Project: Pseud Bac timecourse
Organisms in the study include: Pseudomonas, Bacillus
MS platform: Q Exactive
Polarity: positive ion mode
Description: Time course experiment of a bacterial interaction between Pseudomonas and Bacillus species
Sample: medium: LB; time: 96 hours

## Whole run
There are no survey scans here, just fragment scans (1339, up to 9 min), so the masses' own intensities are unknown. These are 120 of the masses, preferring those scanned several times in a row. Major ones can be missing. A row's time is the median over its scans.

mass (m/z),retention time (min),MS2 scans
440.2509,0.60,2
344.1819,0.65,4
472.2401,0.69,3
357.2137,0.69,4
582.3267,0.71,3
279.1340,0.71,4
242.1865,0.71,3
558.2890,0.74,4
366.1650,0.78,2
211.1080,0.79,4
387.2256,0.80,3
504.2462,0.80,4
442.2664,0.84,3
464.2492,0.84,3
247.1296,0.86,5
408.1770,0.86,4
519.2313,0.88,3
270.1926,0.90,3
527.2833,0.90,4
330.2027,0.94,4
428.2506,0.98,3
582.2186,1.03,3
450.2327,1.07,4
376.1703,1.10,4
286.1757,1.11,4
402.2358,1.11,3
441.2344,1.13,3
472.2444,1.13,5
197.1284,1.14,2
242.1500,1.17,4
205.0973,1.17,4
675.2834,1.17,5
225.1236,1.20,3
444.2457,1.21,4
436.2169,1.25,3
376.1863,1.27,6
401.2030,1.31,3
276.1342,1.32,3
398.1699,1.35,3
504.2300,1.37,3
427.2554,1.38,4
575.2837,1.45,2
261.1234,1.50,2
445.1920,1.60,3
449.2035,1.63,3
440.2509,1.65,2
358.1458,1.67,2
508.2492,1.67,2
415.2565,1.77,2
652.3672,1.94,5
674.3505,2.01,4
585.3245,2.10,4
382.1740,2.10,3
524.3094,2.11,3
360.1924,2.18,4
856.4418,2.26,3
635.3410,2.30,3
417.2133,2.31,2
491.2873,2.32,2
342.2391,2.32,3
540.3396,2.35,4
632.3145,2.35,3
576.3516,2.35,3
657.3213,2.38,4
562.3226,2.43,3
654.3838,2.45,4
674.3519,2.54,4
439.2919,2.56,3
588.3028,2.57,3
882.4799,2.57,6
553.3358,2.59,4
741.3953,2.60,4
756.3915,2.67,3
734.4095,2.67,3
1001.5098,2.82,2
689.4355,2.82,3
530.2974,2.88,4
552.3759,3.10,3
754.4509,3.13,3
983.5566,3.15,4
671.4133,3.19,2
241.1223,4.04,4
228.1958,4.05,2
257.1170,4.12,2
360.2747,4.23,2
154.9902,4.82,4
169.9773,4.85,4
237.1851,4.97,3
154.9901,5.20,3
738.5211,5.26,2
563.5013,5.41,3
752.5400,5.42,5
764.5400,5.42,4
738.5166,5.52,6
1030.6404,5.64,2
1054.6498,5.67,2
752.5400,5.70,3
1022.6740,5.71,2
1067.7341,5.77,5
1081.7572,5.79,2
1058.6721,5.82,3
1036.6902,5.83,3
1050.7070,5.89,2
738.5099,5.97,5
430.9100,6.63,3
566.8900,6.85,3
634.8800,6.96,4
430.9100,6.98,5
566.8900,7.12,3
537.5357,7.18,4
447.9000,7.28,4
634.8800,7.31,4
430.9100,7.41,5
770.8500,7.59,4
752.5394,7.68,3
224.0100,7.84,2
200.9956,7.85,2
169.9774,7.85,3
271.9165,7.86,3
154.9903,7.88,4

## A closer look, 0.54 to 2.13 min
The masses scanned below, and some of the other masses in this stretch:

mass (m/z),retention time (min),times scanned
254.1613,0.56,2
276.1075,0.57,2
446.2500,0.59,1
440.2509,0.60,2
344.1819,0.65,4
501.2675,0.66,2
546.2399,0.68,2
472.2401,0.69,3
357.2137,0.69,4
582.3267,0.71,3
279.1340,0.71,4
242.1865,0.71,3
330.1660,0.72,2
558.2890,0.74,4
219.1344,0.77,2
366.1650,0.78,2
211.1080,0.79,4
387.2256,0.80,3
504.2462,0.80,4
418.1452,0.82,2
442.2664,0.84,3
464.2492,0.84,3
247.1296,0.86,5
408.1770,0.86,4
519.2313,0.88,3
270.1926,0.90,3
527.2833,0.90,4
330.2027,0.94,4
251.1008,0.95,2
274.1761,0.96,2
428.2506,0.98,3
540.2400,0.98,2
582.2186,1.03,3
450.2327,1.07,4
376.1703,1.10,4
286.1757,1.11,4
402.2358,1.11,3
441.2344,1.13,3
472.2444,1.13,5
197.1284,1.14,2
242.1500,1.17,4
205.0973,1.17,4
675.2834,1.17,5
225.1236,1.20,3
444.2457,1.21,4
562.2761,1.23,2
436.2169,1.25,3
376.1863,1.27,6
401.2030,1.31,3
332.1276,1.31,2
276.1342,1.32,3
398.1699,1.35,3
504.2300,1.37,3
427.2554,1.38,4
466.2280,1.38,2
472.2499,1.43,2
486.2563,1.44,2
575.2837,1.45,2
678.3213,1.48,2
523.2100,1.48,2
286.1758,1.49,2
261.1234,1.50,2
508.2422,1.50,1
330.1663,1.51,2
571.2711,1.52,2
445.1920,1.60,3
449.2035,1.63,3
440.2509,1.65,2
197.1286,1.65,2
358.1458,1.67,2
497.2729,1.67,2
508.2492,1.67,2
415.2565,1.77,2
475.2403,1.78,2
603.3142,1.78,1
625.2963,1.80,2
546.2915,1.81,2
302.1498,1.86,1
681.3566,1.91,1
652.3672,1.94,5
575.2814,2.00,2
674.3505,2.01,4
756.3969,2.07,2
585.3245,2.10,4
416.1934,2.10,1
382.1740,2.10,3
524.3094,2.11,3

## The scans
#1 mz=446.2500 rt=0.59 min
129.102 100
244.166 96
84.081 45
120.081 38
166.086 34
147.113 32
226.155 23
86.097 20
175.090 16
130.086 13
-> Candidate ion formulas, none certain: C20H36N3O8+ 0.36. Low-mass fragments fit 147.113 C6H15N2O2+, 129.102 C6H13N2O+, 120.081 C8H10N+, 86.097 C5H12N+, 84.081 C5H10N+. Often a marker: 120.081 (phenylalanine immonium), 86.097 (leucine or isoleucine immonium), 84.081 (lysine or pipecolate immonium); isomers are possible.

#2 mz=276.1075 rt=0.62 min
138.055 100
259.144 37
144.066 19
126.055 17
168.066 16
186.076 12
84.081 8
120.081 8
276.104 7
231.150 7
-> Likely N-Acetylmuramic Acid, CC(=O)NC1C(O)OC(CO)C(O)C1OC(C)C(=O)O (C11H19NO8, [M+H-H2O]+). Likely class: Organooxygen compounds.
Structure candidates, most likely first: N-Acetylmuramic Acid, CC(=O)NC1C(O)OC(CO)C(O)C1OC(C)C(=O)O as [M+H-H2O]+, p=0.74; CC(O)=NC1C2OCC(O2)C(O)C1OC(C)C(=O)O as [M+H]+, p=0.13; not listed, p=0.13
Annotated peaks: 84.081 = C5H10N+ loss of C6H8O7; 120.081 = C8H10N+ loss of C3H8O7; 126.055 = C6H8NO2+ loss of C5H10O5; 138.055 = C7H8NO2+ loss of C4H10O5; 144.066 = C6H10NO3+ loss of C5H8O4; 168.066 = C8H10NO3+ loss of C3H8O4; 186.076 = C8H12NO4+ loss of C3H6O3

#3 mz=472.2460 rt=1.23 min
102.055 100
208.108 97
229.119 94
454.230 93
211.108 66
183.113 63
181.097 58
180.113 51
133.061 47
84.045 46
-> Low-mass fragments fit 102.055 C4H8NO2+, 84.045 C4H6NO+. Often a marker: 84.045 (glutamate or glutamine fragment); isomers are possible.

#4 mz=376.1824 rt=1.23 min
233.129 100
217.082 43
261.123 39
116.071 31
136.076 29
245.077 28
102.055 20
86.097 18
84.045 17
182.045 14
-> Low-mass fragments fit 136.076 C8H10NO+, 116.071 C5H10NO2+, 102.055 C4H8NO2+, 86.097 C5H12N+, 84.045 C4H6NO+. Often a marker: 136.076 (tyrosine immonium), 86.097 (leucine or isoleucine immonium), 84.045 (glutamate or glutamine fragment); isomers are possible.

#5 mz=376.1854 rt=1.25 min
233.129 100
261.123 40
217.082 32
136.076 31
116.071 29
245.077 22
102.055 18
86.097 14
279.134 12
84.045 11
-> Tentative composition C19H26N3O5+. This scan alone may not settle the call.
Structure candidates for C19H25N3O5 [M+H]+, most likely first: Pro-Tyr-Pro, O=C(NC(Cc1ccc(O)cc1)C(=O)N1CCCC1C(=O)O)C1CCCN1, p=0.41; not listed, p=0.59
Annotated peaks: 84.045 = C4H6NO+; 86.097 = C5H12N+; 102.055 = C4H8NO2+; 116.071 = C5H10NO2+; 136.076 = C8H10NO+; 217.082 = C8H13N2O5+ loss of C11H13N; 233.129 = C13H17N2O2+ loss of C6H9NO3; 261.123 = C14H17N2O3+ loss of C5H9NO2; 279.134 = C14H19N2O4+ loss of C5H7NO

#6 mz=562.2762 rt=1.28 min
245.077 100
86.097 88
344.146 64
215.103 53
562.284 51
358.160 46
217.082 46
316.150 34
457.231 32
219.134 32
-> Candidate ion formulas, none certain: C28H40N3O9+ 0.26. Low-mass fragments fit 86.097 C5H12N+. Often a marker: 86.097 (leucine or isoleucine immonium); isomers are possible.

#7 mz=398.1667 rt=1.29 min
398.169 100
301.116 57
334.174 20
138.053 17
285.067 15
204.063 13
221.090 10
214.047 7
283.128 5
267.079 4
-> [M+Na]+ of C19H25N3O5; a weak lead is Pro-Tyr-Pro, O=C(NC(Cc1ccc(O)cc1)C(=O)N1CCCC1C(=O)O)C1CCCN1 or something close to it. This ion alone may not settle the call.
Annotated peaks: 138.053 = C5H9NNaO2+; 204.063 = C9H11NNaO3+ loss of C10H14N2O2; 214.047 = C10H9NNaO3+ loss of C9H16N2O2; 221.090 = C9H14N2NaO3+ loss of C10H11NO2; 283.128 = C13H19N2O5+ loss of C6H6NNa; 301.116 = C14H18N2NaO4+ loss of C5H7NO; 398.169 = precursor

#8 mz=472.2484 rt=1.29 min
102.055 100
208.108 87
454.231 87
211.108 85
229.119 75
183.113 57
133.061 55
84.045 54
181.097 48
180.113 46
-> Low-mass fragments fit 102.055 C4H8NO2+, 84.045 C4H6NO+. Often a marker: 84.045 (glutamate or glutamine fragment); isomers are possible.

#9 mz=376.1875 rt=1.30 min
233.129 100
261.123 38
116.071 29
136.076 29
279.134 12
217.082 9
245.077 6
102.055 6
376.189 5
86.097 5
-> Likely Pro-Tyr-Pro, O=C(NC(Cc1ccc(O)cc1)C(=O)N1CCCC1C(=O)O)C1CCCN1 or a close isomer (C19H25N3O5, [M+H]+).
Annotated peaks: 86.097 = C5H12N+; 102.055 = C4H8NO2+; 116.071 = C5H10NO2+; 136.076 = C8H10NO+; 217.082 = C8H13N2O5+ loss of C11H13N; 233.129 = C13H17N2O2+ loss of C6H9NO3; 261.123 = C14H17N2O3+ loss of C5H9NO2; 279.134 = C14H19N2O4+ loss of C5H7NO; 376.189 = precursor

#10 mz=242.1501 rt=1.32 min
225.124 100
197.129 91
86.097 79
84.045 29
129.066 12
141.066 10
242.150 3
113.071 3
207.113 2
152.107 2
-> [M+H]+ of C11H19N3O3; a weak lead is CC(C)CC1NC(=O)C(CCC(N)=O)NC1=O or something close to it. Likely class: Carboxylic acids and derivatives.
Annotated peaks: 84.045 = C4H6NO+ loss of C7H14N2O2; 86.097 = C5H12N+ loss of C6H8N2O3; 129.066 = C5H9N2O2+ loss of C6H11NO; 141.066 = C6H9N2O2+ loss of C5H11NO; 197.129 = C10H17N2O2+ loss of CH3NO; 225.124 = C11H17N2O3+ loss of NH3; 242.150 = precursor

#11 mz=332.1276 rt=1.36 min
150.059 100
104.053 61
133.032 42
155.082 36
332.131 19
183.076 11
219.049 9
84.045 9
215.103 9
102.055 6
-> [M+H-H2O]+ of C13H23N3O6S; a weak lead is Glu-Ala-Met, CSCCC(NC(=O)C(C)NC(=O)C(N)CCC(=O)O)C(=O)O or something close to it.
Structure candidates, most likely first: Glu-Ala-Met, CSCCC(NC(=O)C(C)NC(=O)C(N)CCC(=O)O)C(=O)O as [M+H-H2O]+, p=0.29; CSCCC(NC(=O)C(C)NC(=O)C1CCC(=O)N1)C(=O)O as [M+H]+ (in silico), p=0.10; not listed, p=0.61
Annotated peaks: 84.045 = C4H6NO+; 102.055 = C4H8NO2+; 104.053 = C4H10NS+; 133.032 = C5H9O2S+ loss of C8H13N3O3; 150.059 = C5H12NO2S+ loss of C8H10N2O3; 155.082 = C7H11N2O2+ loss of C6H11NO3S; 183.076 = C8H11N2O3+ loss of C5H11NO2S; 215.103 = C9H15N2O4+ loss of C4H7NOS; 219.049 = C12H11O2S+; 332.131 = precursor

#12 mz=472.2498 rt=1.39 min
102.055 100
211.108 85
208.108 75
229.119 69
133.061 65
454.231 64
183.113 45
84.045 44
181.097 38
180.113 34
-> Low-mass fragments fit 102.055 C4H8NO2+, 84.045 C4H6NO+. Often a marker: 84.045 (glutamate or glutamine fragment); isomers are possible.

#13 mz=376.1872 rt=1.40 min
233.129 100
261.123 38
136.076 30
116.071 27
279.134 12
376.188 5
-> Likely Pro-Tyr-Pro, O=C(NC(Cc1ccc(O)cc1)C(=O)N1CCCC1C(=O)O)C1CCCN1 or a close isomer (C19H25N3O5, [M+H]+).
Annotated peaks: 116.071 = C5H10NO2+; 136.076 = C8H10NO+; 233.129 = C13H17N2O2+ loss of C6H9NO3; 261.123 = C14H17N2O3+ loss of C5H9NO2; 279.134 = C14H19N2O4+ loss of C5H7NO; 376.188 = precursor

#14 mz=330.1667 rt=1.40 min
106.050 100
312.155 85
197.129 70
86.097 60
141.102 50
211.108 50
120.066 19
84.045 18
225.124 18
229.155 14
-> Ion C14H24N3O6+, likely [M+H]+ of C14H23N3O6; structure open.
Annotated peaks: 84.045 = C4H6NO+; 86.097 = C5H12N+; 106.050 = C3H8NO3+; 120.066 = C4H10NO3+; 141.102 = C7H13N2O+ loss of C7H11NO5; 197.129 = C10H17N2O2+ loss of C4H7NO4; 211.108 = C10H15N2O3+ loss of C4H9NO3; 225.124 = C11H17N2O3+ loss of C3H7NO3; 229.155 = C11H21N2O3+ loss of C3H3NO3; 312.155 = C14H22N3O5+ loss of H2O

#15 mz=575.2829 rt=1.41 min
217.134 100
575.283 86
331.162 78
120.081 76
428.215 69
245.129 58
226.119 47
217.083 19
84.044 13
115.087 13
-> Likely NC(=O)CCC(NC(=O)C1CCCN1C(=O)C1CCCN1C(=O)C(N)Cc1ccccc1)C(=O)NC(CO)C(=O)O or a close isomer (C27H38N6O8, [M+H]+). Likely class: Polypeptides.
Annotated peaks: 84.044 = C4H6NO+; 115.087 = C5H11N2O+; 120.081 = C8H10N+; 217.134 = C13H17N2O+; 226.119 = C10H16N3O3+; 245.129 = C14H17N2O2+; 331.162 = C13H23N4O6+; 428.215 = C18H30N5O7+ loss of C9H9NO; 575.283 = precursor

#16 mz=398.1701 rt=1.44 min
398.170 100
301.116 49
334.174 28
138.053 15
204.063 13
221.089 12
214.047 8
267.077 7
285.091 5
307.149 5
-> Ion C19H25N3NaO5+, likely [M+Na]+ of C19H25N3O5; structure open. This ion alone may not settle the call.
Annotated peaks: 138.053 = C5H9NNaO2+; 204.063 = C9H11NNaO3+ loss of C10H14N2O2; 214.047 = C10H9NNaO3+ loss of C9H16N2O2; 221.089 = C9H14N2NaO3+ loss of C10H11NO2; 301.116 = C14H18N2NaO4+ loss of C5H7NO; 398.170 = precursor

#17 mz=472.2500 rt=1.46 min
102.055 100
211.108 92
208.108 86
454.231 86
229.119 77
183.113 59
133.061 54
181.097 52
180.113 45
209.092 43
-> Low-mass fragments fit 102.055 C4H8NO2+.

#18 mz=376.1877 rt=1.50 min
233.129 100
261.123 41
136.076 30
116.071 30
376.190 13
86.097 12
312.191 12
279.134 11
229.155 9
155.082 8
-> Likely Pro-Tyr-Pro, O=C(NC(Cc1ccc(O)cc1)C(=O)N1CCCC1C(=O)O)C1CCCN1 or a close isomer (C19H25N3O5, [M+H]+).
Annotated peaks: 86.097 = C5H12N+; 116.071 = C5H10NO2+; 136.076 = C8H10NO+; 155.082 = C7H11N2O2+; 229.155 = C11H21N2O3+ loss of C8H5NO2; 233.129 = C13H17N2O2+ loss of C6H9NO3; 261.123 = C14H17N2O3+ loss of C5H9NO2; 279.134 = C14H19N2O4+ loss of C5H7NO; 376.190 = precursor

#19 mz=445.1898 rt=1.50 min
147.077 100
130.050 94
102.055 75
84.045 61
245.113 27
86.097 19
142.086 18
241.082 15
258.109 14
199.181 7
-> Likely magnesium adduct ion: MgC16H36NO9Cl+.

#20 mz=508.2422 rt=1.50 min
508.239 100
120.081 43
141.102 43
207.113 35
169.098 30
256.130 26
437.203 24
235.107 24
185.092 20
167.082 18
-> Ion C23H34N5O8+, likely [M+H]+ of C23H33N5O8; structure open. Likely class: Polypeptides.
Structure candidates for C23H33N5O8 [M+H]+, most likely first: CC(N)C(=O)N1CCCC1C(=O)NC(CO)C(=O)NC(Cc1ccccc1)C(=O)NC(CO)C(=O)O (in silico), p=0.20; not listed, p=0.80
Annotated peaks: 120.081 = C8H10N+; 141.102 = C7H13N2O+; 167.082 = C8H11N2O2+; 169.098 = C8H13N2O2+; 185.092 = C8H13N2O3+; 207.113 = C11H15N2O2+; 235.107 = C12H15N2O3+; 437.203 = C20H29N4O7+ loss of C3H5NO; 508.239 = precursor

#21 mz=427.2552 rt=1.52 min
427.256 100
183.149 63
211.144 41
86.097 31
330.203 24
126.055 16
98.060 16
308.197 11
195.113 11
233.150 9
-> Composition C20H35N4O6+; not identified further. Likely class: Polypeptides. May be an in-source fragment.
Annotated peaks: 86.097 = C5H12N+; 98.060 = C5H8NO+; 126.055 = C6H8NO2+; 183.149 = C10H19N2O+; 195.113 = C10H15N2O2+; 211.144 = C11H19N2O2+; 233.150 = C10H21N2O4+ loss of C10H14N2O2; 308.197 = C16H26N3O3+ loss of C4H9NO3; 330.203 = C15H28N3O5+ loss of C5H7NO; 427.256 = precursor

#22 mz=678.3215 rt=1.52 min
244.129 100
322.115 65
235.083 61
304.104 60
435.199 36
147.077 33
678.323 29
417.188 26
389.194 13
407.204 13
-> Tentative composition C29H44N9O10+. Likely class: Polypeptides.
Annotated peaks: 147.077 = C5H11N2O3+; 235.083 = C10H11N4O3+; 244.129 = C10H18N3O4+; 389.194 = C18H25N6O4+; 678.323 = precursor

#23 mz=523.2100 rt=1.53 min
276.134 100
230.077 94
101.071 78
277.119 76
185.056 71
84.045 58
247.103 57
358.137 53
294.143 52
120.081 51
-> Low-mass fragments fit 120.081 C8H10N+, 101.071 C4H9N2O+, 84.045 C4H6NO+. Often a marker: 120.081 (phenylalanine immonium), 84.045 (glutamate or glutamine fragment); isomers are possible.

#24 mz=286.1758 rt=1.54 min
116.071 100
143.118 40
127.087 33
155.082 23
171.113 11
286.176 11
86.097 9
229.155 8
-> Ion C13H24N3O4+, likely [M+H]+ of C13H23N3O4; structure open. Likely class: Carboxylic acids and derivatives.
Structure candidates for C13H23N3O4 [M+H]+, most likely first: Gly-Leu-Pro, CC(C)CC(NC(=O)CN)C(=O)N1CCCC1C(=O)O, p=0.15; Gly-Ile-Pro, CCC(C)C(NC(=O)CN)C(=O)N1CCCC1C(=O)O, p=0.05; not listed, p=0.80
Annotated peaks: 86.097 = C5H12N+; 116.071 = C5H10NO2+ loss of C8H14N2O2; 127.087 = C6H11N2O+ loss of C7H13NO3; 143.118 = C7H15N2O+ loss of C6H9NO3; 155.082 = C7H11N2O2+ loss of C6H13NO2; 171.113 = C8H15N2O2+ loss of C5H9NO2; 229.155 = C11H21N2O3+ loss of C2H3NO; 286.176 = precursor

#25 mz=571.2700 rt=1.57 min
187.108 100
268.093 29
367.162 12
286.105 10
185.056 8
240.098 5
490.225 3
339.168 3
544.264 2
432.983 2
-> Ion C24H39N6O10+, likely [M+H]+ of C24H38N6O10; structure open.
Annotated peaks: 185.056 = C7H9N2O4+; 187.108 = C8H15N2O3+; 240.098 = C10H14N3O4+; 268.093 = C11H14N3O5+; 367.162 = C16H23N4O6+

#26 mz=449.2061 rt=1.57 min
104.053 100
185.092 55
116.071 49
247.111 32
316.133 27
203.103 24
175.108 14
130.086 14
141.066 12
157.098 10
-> [M+H]+ of C18H32N4O7S; a weak lead is CSCCC(NC(=O)C(NC(=O)C(N)C(C)O)C(C)O)C(=O)N1CCCC1C(=O)O or something close to it. Likely class: Carboxylic acids and derivatives.
Annotated peaks: 104.053 = C4H10NS+; 116.071 = C5H10NO2+; 130.086 = C6H12NO2+; 141.066 = C6H9N2O2+; 157.098 = C7H13N2O2+; 175.108 = C7H15N2O3+; 185.092 = C8H13N2O3+; 203.103 = C8H15N2O4+; 247.111 = C10H19N2O3S+; 316.133 = C13H22N3O4S+ loss of C5H11NO3

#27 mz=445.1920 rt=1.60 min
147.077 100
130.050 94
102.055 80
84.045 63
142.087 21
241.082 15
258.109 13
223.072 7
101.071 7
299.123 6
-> Likely magnesium adduct ion: MgC16H36NO9Cl+.

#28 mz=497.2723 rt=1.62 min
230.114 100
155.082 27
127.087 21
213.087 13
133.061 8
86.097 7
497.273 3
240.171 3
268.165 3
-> [M+H]+ of C22H36N6O7; a weak lead is CCC(C)C(NC(=O)C1CCCN1C(=O)CN)C(=O)N1CCCC1C(=O)NC(CC(N)=O)C(=O)O or something close to it. Likely class: Polypeptides.
Annotated peaks: 86.097 = C5H12N+; 127.087 = C6H11N2O+; 133.061 = C4H9N2O3+; 155.082 = C7H11N2O2+; 213.087 = C9H13N2O4+; 230.114 = C9H16N3O4+; 497.273 = precursor

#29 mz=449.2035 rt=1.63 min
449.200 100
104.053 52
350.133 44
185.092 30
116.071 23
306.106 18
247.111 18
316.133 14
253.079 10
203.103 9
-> Low-mass fragments fit 116.071 C5H10NO2+.

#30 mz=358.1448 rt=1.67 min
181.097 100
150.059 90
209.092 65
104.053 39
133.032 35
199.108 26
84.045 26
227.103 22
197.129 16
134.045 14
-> Tentative composition C15H24N3O5S+.
Annotated peaks: 84.045 = C4H6NO+; 104.053 = C4H10NS+; 133.032 = C5H9O2S+; 134.045 = C4H8NO4+; 150.059 = C5H12NO2S+; 181.097 = C9H13N2O2+ loss of C6H11NO3S; 197.129 = C10H17N2O2+ loss of C5H7NO3S; 199.108 = C9H15N2O3+ loss of C6H9NO2S; 209.092 = C10H13N2O3+ loss of C5H11NO2S; 227.103 = C10H15N2O4+ loss of C5H9NOS

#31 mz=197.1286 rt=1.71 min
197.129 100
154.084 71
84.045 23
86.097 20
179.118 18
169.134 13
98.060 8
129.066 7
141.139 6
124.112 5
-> Composition C10H17N2O2+; not identified further.
Annotated peaks: 84.045 = C4H6NO+ loss of C6H11NO; 86.097 = C5H12N+ loss of C5H5NO2; 98.060 = C5H8NO+ loss of C5H9NO; 124.112 = C8H14N+ loss of C2H3NO2; 129.066 = C5H9N2O2+ loss of C5H8; 141.139 = C8H17N2+ loss of C2O2; 169.134 = C9H17N2O+ loss of CO; 179.118 = C10H15N2O+ loss of H2O; 197.129 = precursor

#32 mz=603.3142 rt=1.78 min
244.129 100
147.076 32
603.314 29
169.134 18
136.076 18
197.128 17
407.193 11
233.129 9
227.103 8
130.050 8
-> Likely CC(C)C(N)C(=O)N1CCCC1C(=O)NC(Cc1ccc(O)cc1)C(=O)N1CCCC1C(=O)NC(CCC(N)=O)C(=O)O or a close isomer (C29H42N6O8, [M+H]+). Likely class: Polypeptides.
Annotated peaks: 130.050 = C5H8NO3+; 136.076 = C8H10NO+; 147.076 = C5H11N2O3+; 169.134 = C9H17N2O+; 197.128 = C10H17N2O2+; 227.103 = C10H15N2O4+; 233.129 = C13H17N2O2+; 244.129 = C10H18N3O4+; 407.193 = C19H27N4O6+ loss of C10H16N2O2; 603.314 = precursor

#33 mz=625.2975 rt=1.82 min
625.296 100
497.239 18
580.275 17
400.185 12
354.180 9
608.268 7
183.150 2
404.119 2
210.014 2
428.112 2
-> Comes out with scan 32, and together they fit one molecule, C29H42N6O8, as [M+H]+ there and [M+Na]+ here. [M+Na]+ of C29H42N6O8; a weak lead is CC(C)C(N)C(=O)N1CCCC1C(=O)NC(Cc1ccc(O)cc1)C(=O)N1CCCC1C(=O)NC(CCC(N)=O)C(=O)O or something close to it.
Annotated peaks: 183.150 = C10H19N2O+; 354.180 = C18H25N3NaO3+; 400.185 = C19H27N3NaO5+; 580.275 = C28H39N5NaO7+ loss of CH3NO; 608.268 = C29H39N5NaO8+ loss of NH3; 625.296 = precursor

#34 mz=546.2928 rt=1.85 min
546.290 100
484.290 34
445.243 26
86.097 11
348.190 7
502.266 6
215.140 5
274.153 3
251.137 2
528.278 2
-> Low-mass fragments fit 86.097 C5H12N+. Often a marker: 86.097 (leucine or isoleucine immonium); isomers are possible.

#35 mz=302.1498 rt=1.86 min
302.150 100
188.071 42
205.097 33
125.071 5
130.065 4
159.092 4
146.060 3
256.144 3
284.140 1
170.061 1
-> [M+H]+ of C16H19N3O3; a weak lead is prolyltryptophan, O=C(O)C(Cc1c[nH]c2ccccc12)NC(=O)C1CCCN1 or something close to it. Likely class: Carboxylic acids and derivatives.
Annotated peaks: 125.071 = C6H9N2O+ loss of C10H11NO2; 130.065 = C9H8N+ loss of C7H12N2O3; 146.060 = C9H8NO+ loss of C7H12N2O2; 159.092 = C10H11N2+ loss of C6H9NO3; 188.071 = C11H10NO2+ loss of C5H10N2O; 205.097 = C11H13N2O2+ loss of C5H7NO; 256.144 = C15H18N3O+ loss of CH2O2; 302.150 = precursor

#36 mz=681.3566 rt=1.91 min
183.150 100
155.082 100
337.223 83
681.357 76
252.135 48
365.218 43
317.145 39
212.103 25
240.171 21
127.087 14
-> Low-mass fragments fit 155.082 C7H11N2O2+, 127.087 C6H11N2O+.

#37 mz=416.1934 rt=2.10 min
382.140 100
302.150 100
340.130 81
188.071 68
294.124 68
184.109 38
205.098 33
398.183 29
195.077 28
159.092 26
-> Composition C20H26N5O5+; not identified further. Likely class: Carboxylic acids and derivatives.
Annotated peaks: 159.092 = C10H11N2+; 184.109 = C8H14N3O2+; 188.071 = C11H10NO2+; 195.077 = C9H11N2O3+; 205.098 = C11H13N2O2+; 294.124 = C17H16N3O2+ loss of C3H10N2O3; 302.150 = C16H20N3O3+ loss of C4H6N2O2; 340.130 = C18H18N3O4+ loss of C2H8N2O; 398.183 = C20H24N5O4+ loss of H2O

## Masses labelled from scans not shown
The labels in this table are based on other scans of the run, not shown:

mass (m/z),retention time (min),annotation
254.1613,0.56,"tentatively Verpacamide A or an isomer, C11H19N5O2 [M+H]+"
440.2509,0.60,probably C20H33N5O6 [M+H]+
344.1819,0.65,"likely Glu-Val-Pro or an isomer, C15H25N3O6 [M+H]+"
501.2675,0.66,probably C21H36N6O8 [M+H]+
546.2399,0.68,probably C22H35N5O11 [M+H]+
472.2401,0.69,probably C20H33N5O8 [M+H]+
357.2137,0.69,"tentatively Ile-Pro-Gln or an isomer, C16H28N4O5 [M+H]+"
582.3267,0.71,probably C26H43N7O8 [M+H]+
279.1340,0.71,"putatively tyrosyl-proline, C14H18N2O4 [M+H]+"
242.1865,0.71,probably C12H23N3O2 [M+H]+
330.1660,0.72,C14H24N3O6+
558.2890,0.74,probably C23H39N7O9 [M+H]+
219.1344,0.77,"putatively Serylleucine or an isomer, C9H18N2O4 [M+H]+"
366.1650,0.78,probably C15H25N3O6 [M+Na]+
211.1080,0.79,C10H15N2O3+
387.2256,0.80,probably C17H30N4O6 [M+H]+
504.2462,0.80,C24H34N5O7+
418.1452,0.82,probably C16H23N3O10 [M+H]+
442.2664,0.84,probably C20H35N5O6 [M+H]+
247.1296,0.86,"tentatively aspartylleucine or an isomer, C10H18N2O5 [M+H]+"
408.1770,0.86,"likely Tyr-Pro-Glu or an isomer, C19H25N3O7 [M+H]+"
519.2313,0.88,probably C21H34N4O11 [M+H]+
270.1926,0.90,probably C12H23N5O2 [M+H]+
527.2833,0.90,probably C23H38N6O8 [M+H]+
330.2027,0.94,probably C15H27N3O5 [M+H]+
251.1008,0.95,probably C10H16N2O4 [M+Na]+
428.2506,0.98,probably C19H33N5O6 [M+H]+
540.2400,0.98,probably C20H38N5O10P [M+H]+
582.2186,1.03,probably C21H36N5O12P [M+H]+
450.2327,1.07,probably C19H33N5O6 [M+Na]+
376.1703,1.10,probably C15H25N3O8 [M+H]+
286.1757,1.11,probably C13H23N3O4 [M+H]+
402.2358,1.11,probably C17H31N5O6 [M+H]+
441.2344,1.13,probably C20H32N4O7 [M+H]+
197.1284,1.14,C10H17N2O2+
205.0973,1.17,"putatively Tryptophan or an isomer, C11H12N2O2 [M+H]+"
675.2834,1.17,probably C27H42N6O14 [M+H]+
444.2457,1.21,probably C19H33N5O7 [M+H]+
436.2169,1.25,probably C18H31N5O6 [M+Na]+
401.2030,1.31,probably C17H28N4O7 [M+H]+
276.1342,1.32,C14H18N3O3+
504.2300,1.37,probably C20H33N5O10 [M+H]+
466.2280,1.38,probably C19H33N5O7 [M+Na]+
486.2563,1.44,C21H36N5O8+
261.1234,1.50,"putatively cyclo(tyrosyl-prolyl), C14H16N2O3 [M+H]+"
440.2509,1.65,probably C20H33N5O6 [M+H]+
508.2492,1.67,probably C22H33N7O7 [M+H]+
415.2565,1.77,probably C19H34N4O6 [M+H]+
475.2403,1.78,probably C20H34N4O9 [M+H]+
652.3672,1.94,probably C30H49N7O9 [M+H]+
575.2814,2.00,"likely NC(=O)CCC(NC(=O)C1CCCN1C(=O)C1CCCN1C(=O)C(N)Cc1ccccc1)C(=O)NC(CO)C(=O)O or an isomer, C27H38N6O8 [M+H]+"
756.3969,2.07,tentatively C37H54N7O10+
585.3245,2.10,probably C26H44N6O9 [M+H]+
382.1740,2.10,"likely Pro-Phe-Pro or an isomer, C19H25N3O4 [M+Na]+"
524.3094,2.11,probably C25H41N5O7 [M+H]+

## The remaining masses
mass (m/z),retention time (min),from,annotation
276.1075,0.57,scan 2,"likely N-Acetylmuramic Acid, C11H19NO8 [M+H-H2O]+"
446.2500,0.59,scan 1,unknown
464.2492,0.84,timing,probably [M+Na]+ of the molecule that gives 442.2664 (C20H35N5O6)
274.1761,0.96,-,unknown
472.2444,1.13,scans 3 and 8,unknown
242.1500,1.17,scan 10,"tentatively CC(C)CC1NC(=O)C(CCC(N)=O)NC1=O or an isomer, C11H19N3O3 [M+H]+"
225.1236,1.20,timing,probably [M+H-NH3]+ of the molecule that gives 242.1500 (tentatively CC(C)CC1NC(=O)C(CCC(N)=O)NC1=O or an isomer)
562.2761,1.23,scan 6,unknown
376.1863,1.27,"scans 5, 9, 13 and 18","likely Pro-Tyr-Pro or an isomer, C19H25N3O5 [M+H]+"
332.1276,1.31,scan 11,"tentatively Glu-Ala-Met or an isomer, C13H23N3O6S [M+H-H2O]+"
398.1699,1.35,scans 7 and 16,"tentatively Pro-Tyr-Pro or an isomer, C19H25N3O5 [M+Na]+"
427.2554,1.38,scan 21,C20H35N4O6+
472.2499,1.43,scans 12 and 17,unknown
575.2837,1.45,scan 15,"likely NC(=O)CCC(NC(=O)C1CCCN1C(=O)C1CCCN1C(=O)C(N)Cc1ccccc1)C(=O)NC(CO)C(=O)O or an isomer, C27H38N6O8 [M+H]+"
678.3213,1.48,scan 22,tentatively C29H44N9O10+
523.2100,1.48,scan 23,unknown
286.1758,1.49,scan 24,probably C13H23N3O4 [M+H]+
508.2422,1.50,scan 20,probably C23H33N5O8 [M+H]+
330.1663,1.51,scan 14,probably C14H23N3O6 [M+H]+
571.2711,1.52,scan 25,probably C24H38N6O10 [M+H]+
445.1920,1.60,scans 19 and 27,probably a magnesium adduct ion
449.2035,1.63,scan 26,"tentatively CSCCC(NC(=O)C(NC(=O)C(N)C(C)O)C(C)O)C(=O)N1CCCC1C(=O)O or an isomer, C18H32N4O7S [M+H]+"
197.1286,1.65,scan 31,C10H17N2O2+
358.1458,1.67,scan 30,tentatively C15H24N3O5S+
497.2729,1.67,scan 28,"tentatively CCC(C)C(NC(=O)C1CCCN1C(=O)CN)C(=O)N1CCCC1C(=O)NC(CC(N)=O)C(=O)O or an isomer, C22H36N6O7 [M+H]+"
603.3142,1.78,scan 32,"likely CC(C)C(N)C(=O)N1CCCC1C(=O)NC(Cc1ccc(O)cc1)C(=O)N1CCCC1C(=O)NC(CCC(N)=O)C(=O)O or an isomer, C29H42N6O8 [M+H]+"
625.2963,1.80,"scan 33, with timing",probably [M+Na]+ of the molecule that gives 603.3142 (C29H42N6O8)
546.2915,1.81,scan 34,unknown
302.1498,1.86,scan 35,"tentatively prolyltryptophan or an isomer, C16H19N3O3 [M+H]+"
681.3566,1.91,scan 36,unknown
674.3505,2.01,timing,probably [M+Na]+ of the molecule that gives 652.3672 (C30H49N7O9)
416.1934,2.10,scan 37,C20H26N5O5+

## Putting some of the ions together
- At 0.84 min, 2 masses probably come from one molecule, C20H35N5O6: 442.2664 [M+H]+ and 464.2492 [M+Na]+.
- At 1.17 min, 2 masses probably come from one molecule, tentatively CC(C)CC1NC(=O)C(CCC(N)=O)NC1=O or an isomer (C11H19N3O3): 242.1500 [M+H]+ and 225.1236 [M+H-NH3]+.
- At 1.78 min, 2 masses probably come from one molecule, likely CC(C)C(N)C(=O)N1CCCC1C(=O)NC(Cc1ccc(O)cc1)C(=O)N1CCCC1C(=O)NC(CCC(N)=O)C(=O)O or an isomer (C29H42N6O8): 603.3142 [M+H]+ and 625.2963 [M+Na]+.
- At 1.94 min, 2 masses probably come from one molecule, C30H49N7O9: 652.3672 [M+H]+ and 674.3505 [M+Na]+.